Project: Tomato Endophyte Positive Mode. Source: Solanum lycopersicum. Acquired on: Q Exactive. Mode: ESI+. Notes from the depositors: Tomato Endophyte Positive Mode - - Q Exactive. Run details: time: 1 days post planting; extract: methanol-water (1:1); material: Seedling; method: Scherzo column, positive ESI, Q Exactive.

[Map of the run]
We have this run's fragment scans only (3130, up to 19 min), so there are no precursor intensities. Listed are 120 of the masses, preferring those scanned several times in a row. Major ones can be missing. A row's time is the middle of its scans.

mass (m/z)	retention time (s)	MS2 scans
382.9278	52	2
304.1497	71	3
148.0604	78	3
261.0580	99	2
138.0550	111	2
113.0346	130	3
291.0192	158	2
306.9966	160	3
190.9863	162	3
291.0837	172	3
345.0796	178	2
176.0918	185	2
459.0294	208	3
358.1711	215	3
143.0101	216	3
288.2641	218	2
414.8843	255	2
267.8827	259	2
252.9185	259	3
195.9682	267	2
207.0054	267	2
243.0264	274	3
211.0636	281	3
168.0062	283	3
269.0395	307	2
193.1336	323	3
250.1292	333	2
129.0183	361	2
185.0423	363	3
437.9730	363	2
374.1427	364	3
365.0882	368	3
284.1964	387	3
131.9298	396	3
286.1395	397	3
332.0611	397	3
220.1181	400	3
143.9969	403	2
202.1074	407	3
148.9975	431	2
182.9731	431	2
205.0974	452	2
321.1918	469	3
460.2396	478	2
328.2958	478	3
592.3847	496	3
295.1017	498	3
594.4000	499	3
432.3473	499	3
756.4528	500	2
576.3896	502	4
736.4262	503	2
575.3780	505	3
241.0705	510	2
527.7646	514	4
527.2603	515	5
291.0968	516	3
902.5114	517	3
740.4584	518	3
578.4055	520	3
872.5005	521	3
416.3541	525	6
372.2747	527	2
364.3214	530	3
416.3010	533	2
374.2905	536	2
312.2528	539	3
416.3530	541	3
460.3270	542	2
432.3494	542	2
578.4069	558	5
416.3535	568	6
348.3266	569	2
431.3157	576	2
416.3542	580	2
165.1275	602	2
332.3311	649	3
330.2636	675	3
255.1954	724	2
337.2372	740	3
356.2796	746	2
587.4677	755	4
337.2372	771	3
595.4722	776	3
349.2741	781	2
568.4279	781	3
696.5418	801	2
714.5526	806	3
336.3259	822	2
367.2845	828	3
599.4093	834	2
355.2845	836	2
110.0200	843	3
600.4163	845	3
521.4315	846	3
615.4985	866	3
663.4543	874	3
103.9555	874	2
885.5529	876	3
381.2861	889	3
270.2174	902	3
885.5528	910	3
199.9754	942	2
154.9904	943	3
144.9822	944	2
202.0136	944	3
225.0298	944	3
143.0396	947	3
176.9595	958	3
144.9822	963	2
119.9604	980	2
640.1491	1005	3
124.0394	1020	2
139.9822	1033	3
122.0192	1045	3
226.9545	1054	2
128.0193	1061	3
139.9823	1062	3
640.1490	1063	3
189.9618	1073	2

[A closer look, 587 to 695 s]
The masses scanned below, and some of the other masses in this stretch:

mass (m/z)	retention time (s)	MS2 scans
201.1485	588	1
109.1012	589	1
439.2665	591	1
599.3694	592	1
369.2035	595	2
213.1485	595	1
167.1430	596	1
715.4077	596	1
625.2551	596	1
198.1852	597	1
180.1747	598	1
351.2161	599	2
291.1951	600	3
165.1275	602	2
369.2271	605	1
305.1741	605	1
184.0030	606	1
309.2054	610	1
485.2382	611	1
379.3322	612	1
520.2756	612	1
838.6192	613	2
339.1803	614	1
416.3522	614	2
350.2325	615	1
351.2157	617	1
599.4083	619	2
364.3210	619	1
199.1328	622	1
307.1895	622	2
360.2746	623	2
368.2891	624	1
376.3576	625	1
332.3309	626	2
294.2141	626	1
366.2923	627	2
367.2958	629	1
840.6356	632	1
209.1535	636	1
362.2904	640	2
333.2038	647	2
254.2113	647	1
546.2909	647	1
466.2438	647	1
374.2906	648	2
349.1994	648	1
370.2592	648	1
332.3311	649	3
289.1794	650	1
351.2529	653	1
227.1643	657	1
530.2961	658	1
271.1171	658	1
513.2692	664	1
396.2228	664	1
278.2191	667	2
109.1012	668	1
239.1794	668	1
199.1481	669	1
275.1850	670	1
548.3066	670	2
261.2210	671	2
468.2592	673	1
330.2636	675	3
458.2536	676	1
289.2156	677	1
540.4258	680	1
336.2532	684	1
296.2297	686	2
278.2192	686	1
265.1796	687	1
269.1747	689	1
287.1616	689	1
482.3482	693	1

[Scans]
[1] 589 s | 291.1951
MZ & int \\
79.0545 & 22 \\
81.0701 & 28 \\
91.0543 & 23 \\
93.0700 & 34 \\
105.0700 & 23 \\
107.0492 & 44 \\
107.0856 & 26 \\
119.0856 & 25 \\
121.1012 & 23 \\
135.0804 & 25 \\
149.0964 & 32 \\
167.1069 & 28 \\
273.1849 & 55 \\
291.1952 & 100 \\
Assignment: Ion formula C18H27O3+; adduct and structure open.
Annotated peaks:
  m/z 79.0545 C6H7+
  m/z 81.0701 C6H9+
  m/z 91.0543 C7H7+
  m/z 93.0700 C7H9+ (C11H18O3 lost)
  m/z 105.0700 C8H9+ (C10H18O3 lost)
  m/z 107.0492 C7H7O+ (C11H20O2 lost)
  m/z 107.0856 C8H11+ (C10H16O3 lost)
  m/z 119.0856 C9H11+ (C9H16O3 lost)
  m/z 121.1012 C9H13+ (C9H14O3 lost)
  m/z 135.0804 C9H11O+ (C9H16O2 lost)
  m/z 149.0964 C10H13O+ (C8H14O2 lost)
  m/z 167.1069 C10H15O2+ (C8H12O lost)
  m/z 273.1849 C18H25O2+ (H2O lost)
  m/z 291.1952 precursor

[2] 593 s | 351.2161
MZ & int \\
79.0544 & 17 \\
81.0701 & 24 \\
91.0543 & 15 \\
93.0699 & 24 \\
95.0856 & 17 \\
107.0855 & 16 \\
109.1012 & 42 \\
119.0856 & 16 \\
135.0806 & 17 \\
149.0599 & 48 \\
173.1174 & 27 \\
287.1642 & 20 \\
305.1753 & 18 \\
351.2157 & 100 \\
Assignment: Ion formula C20H31O5+; adduct and structure open.
Annotated peaks:
  m/z 79.0544 C6H7+
  m/z 81.0701 C6H9+
  m/z 91.0543 C7H7+
  m/z 93.0699 C7H9+
  m/z 95.0856 C7H11+
  m/z 107.0855 C8H11+
  m/z 109.1012 C8H13+
  m/z 119.0856 C9H11+
  m/z 135.0806 C9H11O+
  m/z 149.0599 C9H9O2+
  m/z 173.1174 C9H17O3+ (C11H14O2 lost)
  m/z 287.1642 C18H23O3+
  m/z 305.1753 C18H25O4+ (C2H6O lost)
  m/z 351.2157 precursor

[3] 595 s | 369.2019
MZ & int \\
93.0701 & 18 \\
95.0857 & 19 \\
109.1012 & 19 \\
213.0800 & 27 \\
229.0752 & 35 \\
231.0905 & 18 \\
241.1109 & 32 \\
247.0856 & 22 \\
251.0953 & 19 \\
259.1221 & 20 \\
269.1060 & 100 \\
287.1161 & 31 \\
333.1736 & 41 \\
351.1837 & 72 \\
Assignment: Small ions: 109.1012 C8H13+, 95.0857 C7H11+, 93.0701 C7H9+. Formula: undetermined. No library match.

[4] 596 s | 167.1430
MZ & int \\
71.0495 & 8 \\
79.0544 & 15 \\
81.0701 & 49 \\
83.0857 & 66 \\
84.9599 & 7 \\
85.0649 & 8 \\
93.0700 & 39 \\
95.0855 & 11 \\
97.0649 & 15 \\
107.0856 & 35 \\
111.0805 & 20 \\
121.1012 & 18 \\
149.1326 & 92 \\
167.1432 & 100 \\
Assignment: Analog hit: 10-Hydroxydecanoic acid | O=C(O)CCCCCCCCCO | [M+H-2H2O]+ | delta +14.0157 | +CH2. Ion formula C11H19O+. Suggests one more CH2 (methylated form or homolog). Treat the relationship as a lead only.
Annotated peaks:
  m/z 71.0495 C4H7O+ (C7H12 lost)
  m/z 79.0544 C6H7+ (C5H12O lost)
  m/z 81.0701 C6H9+ (C5H10O lost)
  m/z 83.0857 C6H11+ (C5H8O lost)
  m/z 85.0649 C5H9O+ (C6H10 lost)
  m/z 93.0700 C7H9+ (C4H10O lost)
  m/z 95.0855 C7H11+ (C4H8O lost)
  m/z 97.0649 C6H9O+ (C5H10 lost)
  m/z 107.0856 C8H11+ (C3H8O lost)
  m/z 111.0805 C7H11O+ (C4H8 lost)
  m/z 121.1012 C9H13+ (C2H6O lost)
  m/z 149.1326 C11H17+ (H2O lost)
  m/z 167.1432 precursor

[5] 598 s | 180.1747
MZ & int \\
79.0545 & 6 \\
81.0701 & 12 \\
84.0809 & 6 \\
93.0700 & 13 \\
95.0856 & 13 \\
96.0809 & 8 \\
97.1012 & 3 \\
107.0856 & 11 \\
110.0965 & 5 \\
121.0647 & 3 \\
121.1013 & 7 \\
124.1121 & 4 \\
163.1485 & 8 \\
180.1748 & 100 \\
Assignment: Ion formula C12H22N+; adduct and structure open. Possibly formed in the source.
Annotated peaks:
  m/z 79.0545 C6H7+ (C6H15N lost)
  m/z 81.0701 C6H9+ (C6H13N lost)
  m/z 84.0809 C5H10N+ (C7H12 lost)
  m/z 93.0700 C7H9+ (C5H13N lost)
  m/z 95.0856 C7H11+ (C5H11N lost)
  m/z 96.0809 C6H10N+ (C6H12 lost)
  m/z 97.1012 C7H13+ (C5H9N lost)
  m/z 107.0856 C8H11+ (C4H11N lost)
  m/z 110.0965 C7H12N+ (C5H10 lost)
  m/z 121.1013 C9H13+ (C3H9N lost)
  m/z 124.1121 C8H14N+ (C4H8 lost)
  m/z 163.1485 C12H19+ (NH3 lost)
  m/z 180.1748 precursor

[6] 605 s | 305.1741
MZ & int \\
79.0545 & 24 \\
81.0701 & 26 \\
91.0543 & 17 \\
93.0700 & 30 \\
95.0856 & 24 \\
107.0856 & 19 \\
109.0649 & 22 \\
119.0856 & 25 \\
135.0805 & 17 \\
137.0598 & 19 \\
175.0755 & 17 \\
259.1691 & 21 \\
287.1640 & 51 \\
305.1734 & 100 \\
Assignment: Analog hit: 12,15-dihydroxy-7-methyl-8-oxabicyclo[11.3.0]hexadeca-2,10-dien-9-one | CC1CCCC=CC2CC(O)CC2C(O)C=CC(=O)O1 | [M+H-H2O]+ | delta +42.0106 | +C2H2O. Ion formula C18H25O4+. The formula is firmer than the structure.
Annotated peaks:
  m/z 79.0545 C6H7+
  m/z 81.0701 C6H9+
  m/z 91.0543 C7H7+
  m/z 93.0700 C7H9+
  m/z 95.0856 C7H11+
  m/z 107.0856 C8H11+ (C10H14O4 lost)
  m/z 109.0649 C7H9O+ (C11H16O3 lost)
  m/z 119.0856 C9H11+ (C9H14O4 lost)
  m/z 135.0805 C9H11O+ (C9H14O3 lost)
  m/z 137.0598 C8H9O2+ (C10H16O2 lost)
  m/z 175.0755 C11H11O2+ (C7H14O2 lost)
  m/z 259.1691 C17H23O2+ (CH2O2 lost)
  m/z 287.1640 C18H23O3+ (H2O lost)
  m/z 305.1734 precursor

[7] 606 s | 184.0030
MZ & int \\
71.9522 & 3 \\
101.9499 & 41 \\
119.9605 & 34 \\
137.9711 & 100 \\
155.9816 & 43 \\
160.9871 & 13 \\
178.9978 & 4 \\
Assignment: Likely inorganic or metal-containing ion.

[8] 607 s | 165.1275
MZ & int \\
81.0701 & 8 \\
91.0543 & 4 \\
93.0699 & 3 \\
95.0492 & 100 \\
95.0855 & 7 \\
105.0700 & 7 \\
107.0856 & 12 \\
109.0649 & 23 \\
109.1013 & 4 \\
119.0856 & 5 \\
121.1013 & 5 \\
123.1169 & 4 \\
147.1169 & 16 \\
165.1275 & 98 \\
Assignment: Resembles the [M+H]+ spectrum of Cashmeran (CC1C(C)(C)C2=C(C(=O)CCC2)C1(C)C, m/z 207.1743); the precursor differs by -C3H6. That gives C11H16O ([M+H]+).
Annotated peaks:
  m/z 81.0701 C6H9+ (C5H8O lost)
  m/z 91.0543 C7H7+ (C4H10O lost)
  m/z 93.0699 C7H9+ (C4H8O lost)
  m/z 95.0492 C6H7O+ (C5H10 lost)
  m/z 95.0855 C7H11+ (C4H6O lost)
  m/z 105.0700 C8H9+ (C3H8O lost)
  m/z 107.0856 C8H11+ (C3H6O lost)
  m/z 109.0649 C7H9O+ (C4H8 lost)
  m/z 109.1013 C8H13+ (C3H4O lost)
  m/z 119.0856 C9H11+ (C2H6O lost)
  m/z 121.1013 C9H13+ (C2H4O lost)
  m/z 147.1169 C11H15+ (H2O lost)
  m/z 165.1275 precursor

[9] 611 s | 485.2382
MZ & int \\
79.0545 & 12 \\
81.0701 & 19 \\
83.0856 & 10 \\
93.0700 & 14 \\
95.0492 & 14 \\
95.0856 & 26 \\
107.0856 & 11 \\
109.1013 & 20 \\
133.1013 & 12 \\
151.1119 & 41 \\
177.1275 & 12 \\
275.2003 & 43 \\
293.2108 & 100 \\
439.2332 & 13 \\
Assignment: Ion formula C24H37O10+; adduct and structure open.
Annotated peaks:
  m/z 79.0545 C6H7+
  m/z 81.0701 C6H9+
  m/z 83.0856 C6H11+
  m/z 93.0700 C7H9+
  m/z 95.0492 C6H7O+
  m/z 95.0856 C7H11+
  m/z 107.0856 C8H11+
  m/z 109.1013 C8H13+
  m/z 133.1013 C10H13+
  m/z 151.1119 C10H15O+
  m/z 177.1275 C12H17O+
  m/z 275.2003 C18H27O2+
  m/z 293.2108 C18H29O3+ (C6H8O7 lost)
  m/z 439.2332 C23H35O8+ (CH2O2 lost)

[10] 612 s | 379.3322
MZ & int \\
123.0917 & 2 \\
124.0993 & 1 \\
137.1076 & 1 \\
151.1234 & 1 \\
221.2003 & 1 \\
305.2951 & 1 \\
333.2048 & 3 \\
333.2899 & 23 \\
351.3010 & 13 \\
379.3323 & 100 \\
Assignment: Tentative composition C23H43N2O2+.
Annotated peaks:
  m/z 123.0917 C7H11N2+
  m/z 333.2899 C21H37N2O+ (C2H6O lost)
  m/z 351.3010 C21H39N2O2+ (C2H4 lost)
  m/z 379.3323 precursor

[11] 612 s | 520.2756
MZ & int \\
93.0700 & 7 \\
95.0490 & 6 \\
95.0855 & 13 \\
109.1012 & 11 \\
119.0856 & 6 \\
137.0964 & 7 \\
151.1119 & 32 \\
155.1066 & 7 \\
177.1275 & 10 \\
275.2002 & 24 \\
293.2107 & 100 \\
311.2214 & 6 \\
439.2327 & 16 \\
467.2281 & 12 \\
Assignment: C24H42NO11+; most likely C24H38O11 as [M+NH4]+. No structure assigned.
Annotated peaks:
  m/z 93.0700 C7H9+
  m/z 95.0490 C6H7O+
  m/z 95.0855 C7H11+
  m/z 109.1012 C8H13+
  m/z 119.0856 C9H11+
  m/z 137.0964 C9H13O+
  m/z 151.1119 C10H15O+
  m/z 155.1066 C9H15O2+
  m/z 177.1275 C12H17O+
  m/z 275.2002 C18H27O2+
  m/z 293.2107 C18H29O3+
  m/z 311.2214 C18H31O4+
  m/z 439.2327 C23H35O8+
  m/z 467.2281 C24H35O9+ (2 H2O + NH3 lost)

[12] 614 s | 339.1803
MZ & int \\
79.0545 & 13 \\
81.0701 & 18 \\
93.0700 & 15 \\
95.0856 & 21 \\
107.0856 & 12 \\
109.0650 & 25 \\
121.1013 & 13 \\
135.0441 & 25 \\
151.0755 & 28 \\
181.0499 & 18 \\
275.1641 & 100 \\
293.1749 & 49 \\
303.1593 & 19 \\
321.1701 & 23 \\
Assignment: Ion formula C18H27O6+; adduct and structure open.
Annotated peaks:
  m/z 79.0545 C6H7+
  m/z 81.0701 C6H9+
  m/z 93.0700 C7H9+
  m/z 95.0856 C7H11+
  m/z 107.0856 C8H11+
  m/z 109.0650 C7H9O+
  m/z 121.1013 C9H13+
  m/z 135.0441 C8H7O2+
  m/z 151.0755 C9H11O2+ (C9H16O4 lost)
  m/z 181.0499 C9H9O4+ (C9H18O2 lost)
  m/z 275.1641 C17H23O3+ (CH2O2 + H2O lost)
  m/z 293.1749 C17H25O4+ (CH2O2 lost)
  m/z 303.1593 C18H23O4+ (2 H2O lost)
  m/z 321.1701 C18H25O5+ (H2O lost)

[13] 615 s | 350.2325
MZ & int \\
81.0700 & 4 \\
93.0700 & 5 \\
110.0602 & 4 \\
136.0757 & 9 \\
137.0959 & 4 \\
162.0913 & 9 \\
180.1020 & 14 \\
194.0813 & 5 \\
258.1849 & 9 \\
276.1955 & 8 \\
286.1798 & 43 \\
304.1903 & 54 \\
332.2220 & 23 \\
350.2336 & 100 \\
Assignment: Ion formula C20H32NO4+; adduct and structure open.
Annotated peaks:
  m/z 81.0700 C6H9+
  m/z 93.0700 C7H9+
  m/z 110.0602 C6H8NO+
  m/z 136.0757 C8H10NO+
  m/z 137.0959 C9H13O+
  m/z 162.0913 C10H12NO+ (C10H20O3 lost)
  m/z 180.1020 C10H14NO2+ (C10H18O2 lost)
  m/z 194.0813 C10H12NO3+ (C10H20O lost)
  m/z 258.1849 C17H24NO+ (C3H8O3 lost)
  m/z 276.1955 C17H26NO2+ (C3H6O2 lost)
  m/z 286.1798 C18H24NO2+
  m/z 304.1903 C18H26NO3+ (C2H6O lost)
  m/z 332.2220 C20H30NO3+ (H2O lost)
  m/z 350.2336 precursor

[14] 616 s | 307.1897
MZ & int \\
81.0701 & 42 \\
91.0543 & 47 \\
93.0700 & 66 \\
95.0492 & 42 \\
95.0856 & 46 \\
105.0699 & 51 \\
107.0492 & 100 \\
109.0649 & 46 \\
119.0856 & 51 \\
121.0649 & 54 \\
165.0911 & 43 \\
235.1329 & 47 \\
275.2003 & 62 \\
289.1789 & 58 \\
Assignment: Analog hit: FA 18:4+1O | CCC=CCC1C(=O)C=CC1CCCCCCCC(=O)O | [M+H-H2O]+ | delta +31.9898 | +O2. Ion formula C18H27O4+. The link is tentative.
Annotated peaks:
  m/z 81.0701 C6H9+
  m/z 91.0543 C7H7+
  m/z 93.0700 C7H9+
  m/z 95.0492 C6H7O+
  m/z 95.0856 C7H11+
  m/z 105.0699 C8H9+
  m/z 107.0492 C7H7O+
  m/z 109.0649 C7H9O+ (C11H18O3 lost)
  m/z 119.0856 C9H11+ (C9H16O4 lost)
  m/z 121.0649 C8H9O+ (C10H18O3 lost)
  m/z 165.0911 C10H13O2+ (C8H14O2 lost)
  m/z 289.1789 C18H25O3+ (H2O lost)

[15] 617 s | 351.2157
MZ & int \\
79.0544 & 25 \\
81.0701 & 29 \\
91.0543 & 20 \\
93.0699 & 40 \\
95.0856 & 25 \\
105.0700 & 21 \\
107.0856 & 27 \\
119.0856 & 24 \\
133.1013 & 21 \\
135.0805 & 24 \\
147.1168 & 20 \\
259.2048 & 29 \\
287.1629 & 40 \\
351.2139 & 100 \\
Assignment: Small ions: 147.1168 C11H15+, 135.0805 C9H11O+, 133.1013 C10H13+, 119.0856 C9H11+, 107.0856 C8H11+, 105.0700 C8H9+, 95.0856 C7H11+, 93.0699 C7H9+, 91.0543 C7H7+, 81.0701 C6H9+, 79.0544 C6H7+. Often a marker: 91.0543 (benzyl or tropylium); isomers are possible. Formula: undetermined. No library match.

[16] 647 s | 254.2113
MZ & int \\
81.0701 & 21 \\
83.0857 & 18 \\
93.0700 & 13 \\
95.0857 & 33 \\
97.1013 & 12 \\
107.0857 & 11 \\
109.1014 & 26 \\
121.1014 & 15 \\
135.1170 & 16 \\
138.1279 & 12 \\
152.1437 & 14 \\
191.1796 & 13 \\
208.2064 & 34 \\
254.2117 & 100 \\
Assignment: Ion formula C15H28NO2+; adduct and structure open.
Annotated peaks:
  m/z 81.0701 C6H9+ (C9H19NO2 lost)
  m/z 83.0857 C6H11+ (C9H17NO2 lost)
  m/z 93.0700 C7H9+ (C8H19NO2 lost)
  m/z 95.0857 C7H11+ (C8H17NO2 lost)
  m/z 97.1013 C7H13+ (C8H15NO2 lost)
  m/z 107.0857 C8H11+ (C7H17NO2 lost)
  m/z 109.1014 C8H13+ (C7H15NO2 lost)
  m/z 121.1014 C9H13+ (C6H15NO2 lost)
  m/z 135.1170 C10H15+ (C5H13NO2 lost)
  m/z 138.1279 C9H16N+ (C6H12O2 lost)
  m/z 152.1437 C10H18N+ (C5H10O2 lost)
  m/z 191.1796 C14H23+ (CH5NO2 lost)
  m/z 208.2064 C14H26N+ (CH2O2 lost)
  m/z 254.2117 precursor

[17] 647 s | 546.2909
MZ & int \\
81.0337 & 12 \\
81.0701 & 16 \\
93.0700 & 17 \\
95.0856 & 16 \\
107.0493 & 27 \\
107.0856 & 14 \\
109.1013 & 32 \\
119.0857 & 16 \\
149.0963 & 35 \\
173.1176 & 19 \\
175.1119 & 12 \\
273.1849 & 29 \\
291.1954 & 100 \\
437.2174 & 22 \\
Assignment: C26H44NO11+; most likely C26H40O11 as [M+NH4]+. No structure assigned.
Annotated peaks:
  m/z 81.0337 C5H5O+
  m/z 81.0701 C6H9+
  m/z 93.0700 C7H9+
  m/z 95.0856 C7H11+
  m/z 107.0493 C7H7O+
  m/z 107.0856 C8H11+
  m/z 109.1013 C8H13+
  m/z 119.0857 C9H11+
  m/z 149.0963 C10H13O+
  m/z 173.1176 C9H17O3+
  m/z 175.1119 C12H15O+
  m/z 273.1849 C18H25O2+
  m/z 291.1954 C18H27O3+
  m/z 437.2174 C23H33O8+

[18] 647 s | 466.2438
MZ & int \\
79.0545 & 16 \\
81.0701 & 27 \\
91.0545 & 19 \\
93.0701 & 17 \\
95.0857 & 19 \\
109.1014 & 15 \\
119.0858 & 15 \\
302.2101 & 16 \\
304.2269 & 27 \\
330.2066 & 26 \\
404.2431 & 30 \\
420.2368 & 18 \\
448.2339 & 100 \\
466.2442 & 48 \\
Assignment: C24H36NO8+; most likely C24H35NO8 as [M+H]+. No structure assigned.
Annotated peaks:
  m/z 79.0545 C6H7+
  m/z 81.0701 C6H9+
  m/z 91.0545 C7H7+
  m/z 93.0701 C7H9+
  m/z 95.0857 C7H11+
  m/z 109.1014 C8H13+
  m/z 119.0858 C9H11+
  m/z 304.2269 C19H30NO2+ (C5H6O6 lost)
  m/z 330.2066 C20H28NO3+ (C4H8O5 lost)
  m/z 404.2431 C23H34NO5+ (CH2O3 lost)
  m/z 420.2368 C23H34NO6+ (CH2O2 lost)
  m/z 448.2339 C24H34NO7+ (H2O lost)
  m/z 466.2442 precursor

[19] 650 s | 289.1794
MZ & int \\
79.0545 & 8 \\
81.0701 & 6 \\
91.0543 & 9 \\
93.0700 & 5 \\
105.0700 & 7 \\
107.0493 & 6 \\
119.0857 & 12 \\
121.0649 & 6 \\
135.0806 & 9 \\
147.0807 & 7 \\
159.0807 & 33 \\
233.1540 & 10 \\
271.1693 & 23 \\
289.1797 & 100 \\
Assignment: Level 3: related to the [M+H-H2O]+ ion of Prostaglandin A1, CCCCCC(O)C=CC1C=CC(=O)C1CCCCCCC(=O)O, with -C2H6 (-30.0470 Da). That gives C18H25O3+. Treat the relationship as a lead only.
Annotated peaks:
  m/z 79.0545 C6H7+
  m/z 81.0701 C6H9+
  m/z 91.0543 C7H7+ (C11H18O3 lost)
  m/z 93.0700 C7H9+ (C11H16O3 lost)
  m/z 105.0700 C8H9+ (C10H16O3 lost)
  m/z 107.0493 C7H7O+ (C11H18O2 lost)
  m/z 119.0857 C9H11+ (C9H14O3 lost)
  m/z 121.0649 C8H9O+ (C10H16O2 lost)
  m/z 135.0806 C9H11O+ (C9H14O2 lost)
  m/z 147.0807 C10H11O+ (C8H14O2 lost)
  m/z 159.0807 C11H11O+ (C7H14O2 lost)
  m/z 271.1693 C18H23O2+ (H2O lost)
  m/z 289.1797 precursor

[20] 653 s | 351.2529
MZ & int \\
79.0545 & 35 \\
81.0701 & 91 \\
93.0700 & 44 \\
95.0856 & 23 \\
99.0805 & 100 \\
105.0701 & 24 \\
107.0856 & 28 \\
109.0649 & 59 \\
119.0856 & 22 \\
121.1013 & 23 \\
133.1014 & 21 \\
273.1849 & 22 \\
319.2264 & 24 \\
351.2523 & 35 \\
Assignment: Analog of 5-(1,2,4a,5-tetramethyl-7-oxo-3,4,8,8a-tetrahydro-2H-naphthalen-1-yl)-3-methylpentanoic acid (CC1=CC(=O)CC2C1(C)CCC(C)C2(C)CCC(C)CC(=O)O); mass difference +30.0106, +CH2O. Likely C21H34O4, observed as [M+H]+. The scaffold is a hypothesis.
Annotated peaks:
  m/z 79.0545 C6H7+
  m/z 81.0701 C6H9+
  m/z 93.0700 C7H9+
  m/z 95.0856 C7H11+
  m/z 99.0805 C6H11O+
  m/z 105.0701 C8H9+
  m/z 107.0856 C8H11+
  m/z 109.0649 C7H9O+
  m/z 119.0856 C9H11+
  m/z 121.1013 C9H13+
  m/z 133.1014 C10H13+
  m/z 273.1849 C18H25O2+
  m/z 351.2523 precursor

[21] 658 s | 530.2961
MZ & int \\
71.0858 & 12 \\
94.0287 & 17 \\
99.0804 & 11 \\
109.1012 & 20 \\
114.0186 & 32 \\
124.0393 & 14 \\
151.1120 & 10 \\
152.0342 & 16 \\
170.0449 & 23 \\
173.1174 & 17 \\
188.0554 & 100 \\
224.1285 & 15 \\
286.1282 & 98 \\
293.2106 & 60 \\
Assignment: Tentative composition C26H44NO10+.
Annotated peaks:
  m/z 71.0858 C5H11+
  m/z 94.0287 C5H4NO+
  m/z 99.0804 C6H11O+
  m/z 109.1012 C8H13+
  m/z 114.0186 C4H4NO3+
  m/z 124.0393 C6H6NO2+
  m/z 151.1120 C10H15O+
  m/z 152.0342 C7H6NO3+
  m/z 170.0449 C7H8NO4+
  m/z 173.1174 C9H17O3+
  m/z 188.0554 C7H10NO5+
  m/z 224.1285 C12H18NO3+
  m/z 286.1282 C13H20NO6+
  m/z 293.2106 C18H29O3+

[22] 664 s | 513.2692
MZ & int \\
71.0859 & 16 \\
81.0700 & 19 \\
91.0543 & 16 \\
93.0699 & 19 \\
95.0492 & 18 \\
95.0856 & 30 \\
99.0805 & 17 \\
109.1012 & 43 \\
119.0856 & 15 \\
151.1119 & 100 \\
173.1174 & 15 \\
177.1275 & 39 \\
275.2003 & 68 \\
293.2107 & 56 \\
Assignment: Ion formula C26H41O10+; adduct and structure open.
Annotated peaks:
  m/z 71.0859 C5H11+
  m/z 81.0700 C6H9+
  m/z 91.0543 C7H7+
  m/z 93.0699 C7H9+
  m/z 95.0492 C6H7O+
  m/z 95.0856 C7H11+
  m/z 99.0805 C6H11O+
  m/z 109.1012 C8H13+
  m/z 119.0856 C9H11+
  m/z 151.1119 C10H15O+
  m/z 173.1174 C9H17O3+
  m/z 177.1275 C12H17O+
  m/z 275.2003 C18H27O2+
  m/z 293.2107 C18H29O3+

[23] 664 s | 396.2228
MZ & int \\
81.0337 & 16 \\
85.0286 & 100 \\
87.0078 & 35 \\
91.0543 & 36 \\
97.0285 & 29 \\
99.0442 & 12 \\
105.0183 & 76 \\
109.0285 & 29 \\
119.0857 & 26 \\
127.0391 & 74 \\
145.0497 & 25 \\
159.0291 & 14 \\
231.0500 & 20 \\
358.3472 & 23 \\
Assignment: C17H34NO9+; most likely C17H30O9 as [M+NH4]+. No structure assigned. Class: Fatty Acyls.
Chance of each structure for C17H30O9 [M+NH4]+:
  CCCCCCCCOC1OC(COC(=O)CC(=O)O)C(O)C(O)C1O (in silico): 0.17
  something else: 0.83
Annotated peaks:
  m/z 81.0337 C5H5O+
  m/z 85.0286 C4H5O2+
  m/z 87.0078 C3H3O3+
  m/z 91.0543 C7H7+
  m/z 97.0285 C5H5O2+
  m/z 99.0442 C5H7O2+
  m/z 105.0183 C3H5O4+
  m/z 109.0285 C6H5O2+
  m/z 119.0857 C9H11+
  m/z 127.0391 C6H7O3+
  m/z 145.0497 C6H9O4+
  m/z 159.0291 C6H7O5+

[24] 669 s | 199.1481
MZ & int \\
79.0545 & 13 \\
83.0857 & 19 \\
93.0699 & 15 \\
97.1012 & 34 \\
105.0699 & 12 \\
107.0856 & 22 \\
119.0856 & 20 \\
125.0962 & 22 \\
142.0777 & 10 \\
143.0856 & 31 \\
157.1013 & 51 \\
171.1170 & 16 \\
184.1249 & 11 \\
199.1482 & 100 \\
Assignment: Ion formula C15H19+; adduct and structure open.
Annotated peaks:
  m/z 79.0545 C6H7+ (C9H12 lost)
  m/z 83.0857 C6H11+ (C9H8 lost)
  m/z 93.0699 C7H9+ (C8H10 lost)
  m/z 97.1012 C7H13+ (C8H6 lost)
  m/z 105.0699 C8H9+ (C7H10 lost)
  m/z 107.0856 C8H11+ (C7H8 lost)
  m/z 119.0856 C9H11+ (C6H8 lost)
  m/z 142.0777 C11H10+•
  m/z 143.0856 C11H11+ (C4H8 lost)
  m/z 157.1013 C12H13+ (C3H6 lost)
  m/z 171.1170 C13H15+ (C2H4 lost)
  m/z 184.1249 C14H16+•
  m/z 199.1482 precursor

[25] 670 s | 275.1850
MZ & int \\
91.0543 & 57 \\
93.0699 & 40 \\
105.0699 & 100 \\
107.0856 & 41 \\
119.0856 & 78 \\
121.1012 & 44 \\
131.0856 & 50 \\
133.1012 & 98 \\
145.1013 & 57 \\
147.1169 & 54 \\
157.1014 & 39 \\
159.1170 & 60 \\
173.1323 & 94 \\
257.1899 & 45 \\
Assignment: C14H27O5+; most likely C14H26O5 as [M+H]+. No structure assigned.
Annotated peaks:
  m/z 91.0543 C7H7+
  m/z 93.0699 C7H9+
  m/z 105.0699 C8H9+
  m/z 107.0856 C8H11+
  m/z 119.0856 C9H11+
  m/z 121.1012 C9H13+
  m/z 131.0856 C10H11+
  m/z 133.1012 C10H13+
  m/z 145.1013 C11H13+
  m/z 147.1169 C11H15+
  m/z 157.1014 C12H13+
  m/z 159.1170 C12H15+
  m/z 173.1323 C13H17+

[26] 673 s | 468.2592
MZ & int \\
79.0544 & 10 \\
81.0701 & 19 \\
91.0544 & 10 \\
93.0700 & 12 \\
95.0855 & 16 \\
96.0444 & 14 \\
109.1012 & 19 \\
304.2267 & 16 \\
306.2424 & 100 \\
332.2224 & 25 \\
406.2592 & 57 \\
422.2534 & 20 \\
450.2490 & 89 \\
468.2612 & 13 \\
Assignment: Ion formula C24H38NO8+; adduct and structure open.
Annotated peaks:
  m/z 79.0544 C6H7+
  m/z 81.0701 C6H9+
  m/z 91.0544 C7H7+
  m/z 93.0700 C7H9+
  m/z 95.0855 C7H11+
  m/z 96.0444 C5H6NO+
  m/z 109.1012 C8H13+
  m/z 304.2267 C19H30NO2+ (C5H8O6 lost)
  m/z 306.2424 C19H32NO2+ (C5H6O6 lost)
  m/z 332.2224 C20H30NO3+ (C4H8O5 lost)
  m/z 406.2592 C23H36NO5+ (CH2O3 lost)
  m/z 422.2534 C23H36NO6+ (CH2O2 lost)
  m/z 450.2490 C24H36NO7+ (H2O lost)
  m/z 468.2612 precursor

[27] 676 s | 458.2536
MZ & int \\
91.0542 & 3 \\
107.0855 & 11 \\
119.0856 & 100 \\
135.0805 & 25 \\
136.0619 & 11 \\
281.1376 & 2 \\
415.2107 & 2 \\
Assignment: Ranked ion formulas (unconfirmed): C26H36NO6+ 0.82. Under C26H36NO6+: fragment formulas: 135.0805 C9H11O+, 119.0856 C9H11+, 107.0855 C8H11+. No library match.

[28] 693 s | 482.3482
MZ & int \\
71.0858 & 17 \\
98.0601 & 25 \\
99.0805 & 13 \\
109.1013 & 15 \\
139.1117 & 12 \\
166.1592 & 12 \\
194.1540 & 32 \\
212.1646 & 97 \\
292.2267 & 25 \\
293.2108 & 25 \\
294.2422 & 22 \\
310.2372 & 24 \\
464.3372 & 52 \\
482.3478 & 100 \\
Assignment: Best formula C27H47NO6 as [M+H]+; not identified further.
Annotated peaks:
  m/z 71.0858 C5H11+
  m/z 98.0601 C5H8NO+
  m/z 99.0805 C6H11O+
  m/z 109.1013 C8H13+
  m/z 139.1117 C9H15O+
  m/z 166.1592 C11H20N+
  m/z 194.1540 C12H20NO+
  m/z 212.1646 C12H22NO2+
  m/z 292.2267 C18H30NO2+ (C9H18O4 lost)
  m/z 293.2108 C18H29O3+ (C9H19NO3 lost)
  m/z 294.2422 C18H32NO2+ (C9H16O4 lost)
  m/z 310.2372 C18H32NO3+ (C9H16O3 lost)
  m/z 464.3372 C27H46NO5+ (H2O lost)
  m/z 482.3478 precursor

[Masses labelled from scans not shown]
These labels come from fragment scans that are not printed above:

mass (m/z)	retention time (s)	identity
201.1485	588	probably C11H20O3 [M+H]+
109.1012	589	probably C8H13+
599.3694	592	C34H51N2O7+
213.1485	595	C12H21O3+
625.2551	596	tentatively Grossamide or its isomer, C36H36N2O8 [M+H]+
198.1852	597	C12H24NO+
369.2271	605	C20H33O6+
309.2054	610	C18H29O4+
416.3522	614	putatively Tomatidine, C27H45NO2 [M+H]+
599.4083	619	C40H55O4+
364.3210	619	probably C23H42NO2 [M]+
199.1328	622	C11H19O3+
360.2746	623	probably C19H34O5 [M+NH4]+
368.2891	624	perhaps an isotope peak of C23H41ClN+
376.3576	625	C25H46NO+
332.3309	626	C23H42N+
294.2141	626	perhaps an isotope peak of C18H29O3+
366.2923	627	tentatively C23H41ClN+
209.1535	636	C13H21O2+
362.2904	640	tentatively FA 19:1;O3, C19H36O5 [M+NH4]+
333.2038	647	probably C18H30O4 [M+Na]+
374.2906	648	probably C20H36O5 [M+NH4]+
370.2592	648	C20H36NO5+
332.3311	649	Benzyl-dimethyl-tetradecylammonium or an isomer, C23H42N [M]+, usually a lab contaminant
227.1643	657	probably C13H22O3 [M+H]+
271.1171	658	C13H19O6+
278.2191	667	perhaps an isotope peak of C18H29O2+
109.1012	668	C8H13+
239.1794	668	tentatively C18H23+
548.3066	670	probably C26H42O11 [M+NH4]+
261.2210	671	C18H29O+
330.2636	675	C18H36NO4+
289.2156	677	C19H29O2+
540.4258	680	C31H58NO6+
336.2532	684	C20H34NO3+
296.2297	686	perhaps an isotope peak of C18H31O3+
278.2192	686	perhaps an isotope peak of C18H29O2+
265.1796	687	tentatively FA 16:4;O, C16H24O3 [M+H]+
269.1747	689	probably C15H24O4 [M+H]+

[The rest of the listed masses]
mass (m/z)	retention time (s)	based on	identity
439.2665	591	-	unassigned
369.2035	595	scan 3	unassigned
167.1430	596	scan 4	C11H19O+
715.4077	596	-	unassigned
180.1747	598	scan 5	C12H22N+
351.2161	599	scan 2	C20H31O5+
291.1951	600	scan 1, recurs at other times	C18H27O3+ (perhaps background, or a peak's tail)
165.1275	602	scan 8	probably C11H16O [M+H]+
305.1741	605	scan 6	C18H25O4+
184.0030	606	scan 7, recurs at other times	probably an inorganic or metal-containing ion (perhaps background, or a peak's tail)
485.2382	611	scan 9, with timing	probably [M+H-H2O]+ of the molecule that gives 520.2756 (C24H38O11)
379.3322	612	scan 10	tentatively C23H43N2O2+
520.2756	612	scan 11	probably C24H38O11 [M+NH4]+
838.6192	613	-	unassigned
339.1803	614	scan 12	C18H27O6+
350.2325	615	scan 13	C20H32NO4+
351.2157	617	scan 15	unassigned
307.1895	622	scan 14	C18H27O4+
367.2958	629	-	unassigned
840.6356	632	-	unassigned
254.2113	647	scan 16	C15H28NO2+
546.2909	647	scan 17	probably C26H40O11 [M+NH4]+
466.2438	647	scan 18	probably C24H35NO8 [M+H]+
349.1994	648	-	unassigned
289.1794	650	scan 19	C18H25O3+
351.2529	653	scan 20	probably C21H34O4 [M+H]+
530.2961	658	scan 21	tentatively C26H44NO10+
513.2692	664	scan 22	C26H41O10+
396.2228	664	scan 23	probably C17H30O9 [M+NH4]+
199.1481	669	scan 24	C15H19+
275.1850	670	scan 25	probably C14H26O5 [M+H]+
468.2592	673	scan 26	C24H38NO8+
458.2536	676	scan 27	unassigned
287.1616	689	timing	probably [M+Na]+ of the molecule that gives 265.1796 (tentatively FA 16:4;O)
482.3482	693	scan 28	probably C27H47NO6 [M+H]+

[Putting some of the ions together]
- At 612 s, 2 masses probably come from one molecule, C24H38O11: 520.2756 [M+NH4]+ and 485.2382 [M+H-H2O]+.
- At 687 s, 2 masses probably come from one molecule, tentatively FA 16:4;O (C16H24O3): 265.1796 [M+H]+ and 287.1616 [M+Na]+.